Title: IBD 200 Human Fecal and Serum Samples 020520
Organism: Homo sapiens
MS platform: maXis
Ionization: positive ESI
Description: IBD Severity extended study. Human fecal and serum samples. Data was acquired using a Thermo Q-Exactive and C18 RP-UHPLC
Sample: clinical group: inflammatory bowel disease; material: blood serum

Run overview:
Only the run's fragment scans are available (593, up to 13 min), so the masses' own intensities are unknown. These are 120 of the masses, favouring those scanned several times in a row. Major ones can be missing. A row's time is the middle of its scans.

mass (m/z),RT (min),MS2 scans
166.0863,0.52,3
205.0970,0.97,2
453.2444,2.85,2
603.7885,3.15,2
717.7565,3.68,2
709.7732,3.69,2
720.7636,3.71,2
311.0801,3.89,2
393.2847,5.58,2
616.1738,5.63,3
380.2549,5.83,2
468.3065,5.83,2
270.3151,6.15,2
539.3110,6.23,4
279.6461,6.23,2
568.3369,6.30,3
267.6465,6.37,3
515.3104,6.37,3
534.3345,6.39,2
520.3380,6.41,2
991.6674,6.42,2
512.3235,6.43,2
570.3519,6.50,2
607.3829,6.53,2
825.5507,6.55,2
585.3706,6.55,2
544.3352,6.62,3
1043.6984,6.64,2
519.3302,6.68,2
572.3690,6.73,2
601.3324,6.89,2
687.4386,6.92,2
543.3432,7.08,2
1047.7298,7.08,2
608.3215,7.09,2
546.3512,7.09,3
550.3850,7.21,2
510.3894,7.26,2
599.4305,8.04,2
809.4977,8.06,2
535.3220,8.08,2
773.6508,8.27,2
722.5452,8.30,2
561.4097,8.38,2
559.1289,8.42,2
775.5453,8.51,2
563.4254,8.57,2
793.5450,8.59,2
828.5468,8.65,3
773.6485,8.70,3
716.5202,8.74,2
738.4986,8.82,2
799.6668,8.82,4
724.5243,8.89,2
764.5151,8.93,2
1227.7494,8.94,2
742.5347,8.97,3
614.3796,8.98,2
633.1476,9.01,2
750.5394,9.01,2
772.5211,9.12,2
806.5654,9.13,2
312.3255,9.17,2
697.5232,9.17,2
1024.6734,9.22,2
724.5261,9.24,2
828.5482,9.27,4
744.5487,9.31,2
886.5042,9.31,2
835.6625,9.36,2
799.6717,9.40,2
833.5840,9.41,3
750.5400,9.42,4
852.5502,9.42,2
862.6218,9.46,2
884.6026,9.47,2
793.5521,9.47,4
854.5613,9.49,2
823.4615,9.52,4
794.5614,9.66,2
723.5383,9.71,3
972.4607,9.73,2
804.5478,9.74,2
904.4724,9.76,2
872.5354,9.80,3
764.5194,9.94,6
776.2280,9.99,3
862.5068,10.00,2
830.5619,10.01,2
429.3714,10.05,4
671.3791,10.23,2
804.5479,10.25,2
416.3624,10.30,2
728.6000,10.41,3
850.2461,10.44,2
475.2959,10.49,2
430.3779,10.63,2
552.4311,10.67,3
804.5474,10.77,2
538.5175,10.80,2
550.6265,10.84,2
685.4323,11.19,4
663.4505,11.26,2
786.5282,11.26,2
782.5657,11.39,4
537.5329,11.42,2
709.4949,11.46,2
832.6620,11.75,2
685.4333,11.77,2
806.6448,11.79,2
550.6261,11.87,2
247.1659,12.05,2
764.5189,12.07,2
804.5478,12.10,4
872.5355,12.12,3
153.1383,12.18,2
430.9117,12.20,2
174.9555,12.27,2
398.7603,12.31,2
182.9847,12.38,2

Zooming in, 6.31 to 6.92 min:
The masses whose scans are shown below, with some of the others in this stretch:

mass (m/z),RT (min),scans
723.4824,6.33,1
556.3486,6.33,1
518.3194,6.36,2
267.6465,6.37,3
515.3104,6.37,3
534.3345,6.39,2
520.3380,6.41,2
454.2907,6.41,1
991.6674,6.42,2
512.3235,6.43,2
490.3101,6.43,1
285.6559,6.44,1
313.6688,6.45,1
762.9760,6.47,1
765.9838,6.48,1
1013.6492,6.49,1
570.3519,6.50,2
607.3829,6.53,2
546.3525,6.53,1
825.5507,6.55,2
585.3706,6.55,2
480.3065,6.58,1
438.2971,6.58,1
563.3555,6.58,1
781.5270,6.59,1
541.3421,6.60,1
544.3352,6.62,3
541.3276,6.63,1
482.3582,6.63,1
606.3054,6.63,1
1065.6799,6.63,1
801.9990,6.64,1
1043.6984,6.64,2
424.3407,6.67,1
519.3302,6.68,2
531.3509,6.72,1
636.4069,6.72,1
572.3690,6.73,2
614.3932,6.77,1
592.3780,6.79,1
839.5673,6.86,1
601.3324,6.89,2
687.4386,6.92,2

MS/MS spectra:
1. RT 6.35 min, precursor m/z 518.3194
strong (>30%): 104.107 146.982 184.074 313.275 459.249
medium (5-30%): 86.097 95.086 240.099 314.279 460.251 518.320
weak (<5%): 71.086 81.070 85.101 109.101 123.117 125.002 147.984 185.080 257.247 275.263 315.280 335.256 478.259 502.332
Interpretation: Tentative: LPC 16:0 (C24H50NO7P, [M+Na]+).

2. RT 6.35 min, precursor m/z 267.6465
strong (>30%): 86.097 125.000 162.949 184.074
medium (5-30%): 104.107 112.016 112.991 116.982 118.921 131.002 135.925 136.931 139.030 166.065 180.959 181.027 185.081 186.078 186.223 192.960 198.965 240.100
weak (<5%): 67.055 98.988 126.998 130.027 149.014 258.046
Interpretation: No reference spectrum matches. No confident formula.

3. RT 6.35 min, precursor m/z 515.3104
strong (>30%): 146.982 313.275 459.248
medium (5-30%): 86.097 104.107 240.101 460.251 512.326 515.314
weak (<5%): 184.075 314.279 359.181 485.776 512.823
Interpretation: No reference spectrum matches. No confident formula. Small ions: 104.107 C5H14NO+, 86.097 C5H12N+.

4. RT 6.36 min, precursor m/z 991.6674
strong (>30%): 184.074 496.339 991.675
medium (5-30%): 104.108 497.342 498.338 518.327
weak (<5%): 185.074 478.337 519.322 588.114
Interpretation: Elutes with scan 1, and together they fit one molecule, C24H50NO7P, as [M+Na]+ there and [2M+H]+ here. So this ion is probably C48H101N2O14P2+.

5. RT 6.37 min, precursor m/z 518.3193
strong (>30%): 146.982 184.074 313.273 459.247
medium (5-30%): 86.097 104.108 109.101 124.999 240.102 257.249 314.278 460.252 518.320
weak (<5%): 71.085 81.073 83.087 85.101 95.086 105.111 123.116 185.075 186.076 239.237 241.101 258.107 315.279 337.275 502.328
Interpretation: Ion formula C24H50NNaO7P+; adduct and structure open. (p = 1.00) Likely class: Glycerophospholipids.

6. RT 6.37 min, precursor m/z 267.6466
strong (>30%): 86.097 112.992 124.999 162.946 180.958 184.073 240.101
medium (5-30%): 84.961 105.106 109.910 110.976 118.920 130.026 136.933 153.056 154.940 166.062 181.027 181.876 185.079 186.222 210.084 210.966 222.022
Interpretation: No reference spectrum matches. No confident formula.

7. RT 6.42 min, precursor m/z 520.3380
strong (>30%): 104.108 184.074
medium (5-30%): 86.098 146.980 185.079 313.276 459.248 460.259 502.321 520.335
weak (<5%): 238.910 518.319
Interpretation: A weak lead: LPC 18:2, C26H50NO7P, [M+H]+. (p = 0.54)

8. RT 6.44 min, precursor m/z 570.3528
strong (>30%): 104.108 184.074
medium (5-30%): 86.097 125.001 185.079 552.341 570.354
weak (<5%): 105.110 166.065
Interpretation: Fragments are those of a lysophosphatidylcholine. Mass fits LPC 22:5, C30H52NO7P, as [M+H]+. The chain is known only by its carbons and double bonds.

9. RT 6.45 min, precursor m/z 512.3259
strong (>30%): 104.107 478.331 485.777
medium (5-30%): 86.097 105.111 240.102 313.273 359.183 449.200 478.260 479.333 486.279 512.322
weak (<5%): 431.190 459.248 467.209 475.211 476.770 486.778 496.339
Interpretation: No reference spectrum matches. No confident formula. Small ions: 104.107 C5H14NO+, 86.097 C5H12N+.

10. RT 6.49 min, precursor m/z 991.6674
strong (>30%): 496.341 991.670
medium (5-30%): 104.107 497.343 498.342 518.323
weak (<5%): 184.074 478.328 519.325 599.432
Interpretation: Appears at about the same time as scan 1, and together they fit one molecule, C24H50NO7P, as [M+Na]+ there and [2M+H]+ here. So this ion is probably C48H101N2O14P2+.

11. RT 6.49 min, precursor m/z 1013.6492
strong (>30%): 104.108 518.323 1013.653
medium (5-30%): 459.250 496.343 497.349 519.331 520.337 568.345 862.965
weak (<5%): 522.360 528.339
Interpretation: Ion formula C48H100N2NaO14P2+; adduct and structure open. (p = 0.99) Likely class: Glycerophospholipids.

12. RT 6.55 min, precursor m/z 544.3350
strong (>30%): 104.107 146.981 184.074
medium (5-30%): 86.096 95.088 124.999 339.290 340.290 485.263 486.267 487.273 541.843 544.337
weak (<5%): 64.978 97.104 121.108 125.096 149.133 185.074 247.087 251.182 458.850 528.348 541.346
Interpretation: Ion formula C26H52NNaO7P+; adduct and structure open. (p = 0.95) Likely class: Glycerophospholipids.

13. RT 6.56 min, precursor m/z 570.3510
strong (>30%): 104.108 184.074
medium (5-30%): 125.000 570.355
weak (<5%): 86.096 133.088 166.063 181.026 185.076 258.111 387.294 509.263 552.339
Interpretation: Peaks explained: 258.111 C8H21NO6P+, 166.063 C5H13NO3P+, 125.000 C2H6O4P+, 104.108 C5H14NO+. LPC 22:5, C30H52NO7P, [M+H]+; lysophosphatidylcholine by its class-specific fragments.

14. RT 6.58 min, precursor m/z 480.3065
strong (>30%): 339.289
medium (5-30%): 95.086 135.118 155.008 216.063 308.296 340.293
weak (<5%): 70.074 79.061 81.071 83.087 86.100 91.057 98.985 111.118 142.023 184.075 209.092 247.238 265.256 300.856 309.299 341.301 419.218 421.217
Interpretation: Fragments: 339.289 C21H39O3+, 308.296 C20H38NO+, 135.118 C10H15+, 95.086 C7H11+. Level 3: LPE 18:1 | C23H46NO7P | [M+H]+.

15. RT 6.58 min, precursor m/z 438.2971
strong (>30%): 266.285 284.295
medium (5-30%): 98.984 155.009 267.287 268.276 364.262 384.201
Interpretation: LPE O-16:1, C21H44NO6P, [M+H]+ (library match).

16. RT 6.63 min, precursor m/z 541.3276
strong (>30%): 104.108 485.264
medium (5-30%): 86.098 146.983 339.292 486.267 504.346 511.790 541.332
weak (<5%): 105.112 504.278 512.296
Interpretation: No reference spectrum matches. No confident formula. Small ions: 104.108 C5H14NO+, 86.098 C5H12N+.

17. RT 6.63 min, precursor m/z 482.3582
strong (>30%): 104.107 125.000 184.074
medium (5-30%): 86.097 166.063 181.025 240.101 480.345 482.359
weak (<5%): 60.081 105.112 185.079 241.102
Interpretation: Marker ions: 104.107 choline. C24H52NO6P, [M+H]+: LPC O-16:0 or an isomer (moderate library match).

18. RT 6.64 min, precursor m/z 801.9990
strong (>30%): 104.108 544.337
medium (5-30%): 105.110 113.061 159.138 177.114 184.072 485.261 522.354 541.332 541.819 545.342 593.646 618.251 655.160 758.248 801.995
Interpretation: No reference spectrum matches. No confident formula. Small ions: 113.061 C6H9O2+, 104.108 C5H14NO+.

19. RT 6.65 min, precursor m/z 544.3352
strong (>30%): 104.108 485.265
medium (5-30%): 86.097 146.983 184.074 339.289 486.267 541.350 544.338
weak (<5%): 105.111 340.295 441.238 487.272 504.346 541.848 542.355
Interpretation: Level 3: C26H52NO7P | [M+Na]+ | LPC 18:1 or isomer.

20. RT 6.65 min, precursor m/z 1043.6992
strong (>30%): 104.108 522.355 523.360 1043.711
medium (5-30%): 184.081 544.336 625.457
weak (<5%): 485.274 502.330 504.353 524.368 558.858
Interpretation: Comes out with scan 19, and the two masses fit one molecule, C26H52NO7P, as [M+Na]+ there and [2M+H]+ here. So this ion is probably C52H105N2O14P2+.

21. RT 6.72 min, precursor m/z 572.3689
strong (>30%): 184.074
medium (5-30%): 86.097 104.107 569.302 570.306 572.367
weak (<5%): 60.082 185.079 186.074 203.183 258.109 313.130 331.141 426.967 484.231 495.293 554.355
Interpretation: lysophosphatidylcholine; LPC 22:4; C30H54NO7P; [M+H]+.

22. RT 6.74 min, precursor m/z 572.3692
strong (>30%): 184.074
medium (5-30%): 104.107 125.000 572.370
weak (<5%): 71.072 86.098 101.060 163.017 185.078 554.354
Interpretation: lysophosphatidylcholine; LPC 22:4; C30H54NO7P; [M+H]+.

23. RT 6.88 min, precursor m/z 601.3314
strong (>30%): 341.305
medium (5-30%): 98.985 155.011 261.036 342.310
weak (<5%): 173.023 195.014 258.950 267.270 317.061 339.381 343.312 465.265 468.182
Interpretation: Probably LPI 18:0, C27H53O12P, as [M+H]+. (p = 0.78)

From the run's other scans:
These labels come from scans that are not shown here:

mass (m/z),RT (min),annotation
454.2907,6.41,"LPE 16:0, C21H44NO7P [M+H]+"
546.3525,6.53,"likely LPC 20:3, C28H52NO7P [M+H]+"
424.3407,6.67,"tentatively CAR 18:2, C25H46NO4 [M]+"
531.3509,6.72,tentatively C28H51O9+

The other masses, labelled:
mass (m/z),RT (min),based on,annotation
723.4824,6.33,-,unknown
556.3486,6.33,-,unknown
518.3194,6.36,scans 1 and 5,"tentatively LPC 16:0 or an isomer, C24H50NO7P [M+Na]+"
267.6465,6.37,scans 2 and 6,unknown
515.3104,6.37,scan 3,unknown
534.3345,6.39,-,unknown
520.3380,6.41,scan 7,"tentatively LPC 18:2, C26H50NO7P [M+H]+"
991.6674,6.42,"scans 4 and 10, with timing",probably [2M+H]+ of the molecule that gives 518.3194 (tentatively LPC 16:0 or an isomer)
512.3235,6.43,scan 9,unknown
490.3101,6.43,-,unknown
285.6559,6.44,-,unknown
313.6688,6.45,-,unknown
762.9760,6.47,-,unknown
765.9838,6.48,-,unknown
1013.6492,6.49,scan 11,C48H100N2NaO14P2+
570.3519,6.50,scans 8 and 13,"LPC 22:5, C30H52NO7P [M+H]+"
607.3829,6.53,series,"probably an ethoxylated polymer, one of a series with steps of C2H4O"
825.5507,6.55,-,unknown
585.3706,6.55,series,"probably an ethoxylated polymer, one of a series with steps of C2H4O"
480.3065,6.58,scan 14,"LPE 18:1, C23H46NO7P [M+H]+"
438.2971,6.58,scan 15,"putatively LPE O-16:1, C21H44NO6P [M+H]+"
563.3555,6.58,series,"probably an ethoxylated polymer, one of a series with steps of C2H4O"
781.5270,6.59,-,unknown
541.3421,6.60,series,"probably an ethoxylated polymer, one of a series with steps of C2H4O"
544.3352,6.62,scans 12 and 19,"tentatively LPC 18:1 or an isomer, C26H52NO7P [M+Na]+"
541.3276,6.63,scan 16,unknown
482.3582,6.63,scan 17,"tentatively LPC O-16:0 or an isomer, C24H52NO6P [M+H]+"
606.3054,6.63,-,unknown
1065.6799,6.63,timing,probably [2M+Na]+ of the molecule that gives 544.3352 (tentatively LPC 18:1 or an isomer)
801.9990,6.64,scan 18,unknown
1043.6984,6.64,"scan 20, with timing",probably [2M+H]+ of the molecule that gives 544.3352 (tentatively LPC 18:1 or an isomer)
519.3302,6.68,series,"probably an ethoxylated polymer, one of a series with steps of C2H4O"
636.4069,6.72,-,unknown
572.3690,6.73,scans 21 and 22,"LPC 22:4, C30H54NO7P [M+H]+"
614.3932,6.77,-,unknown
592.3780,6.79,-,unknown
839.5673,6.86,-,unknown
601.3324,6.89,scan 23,"likely LPI 18:0, C27H53O12P [M+H]+"
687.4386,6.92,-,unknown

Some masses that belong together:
- At 6.36 min, 2 masses probably come from one molecule, tentatively LPC 16:0 or an isomer (C24H50NO7P): 518.3194 [M+Na]+ and 991.6674 [2M+H]+.
- At 6.62 min, 3 masses probably come from one molecule, tentatively LPC 18:1 or an isomer (C26H52NO7P): 544.3352 [M+Na]+, 1043.6984 [2M+H]+ and 1065.6799 [2M+Na]+.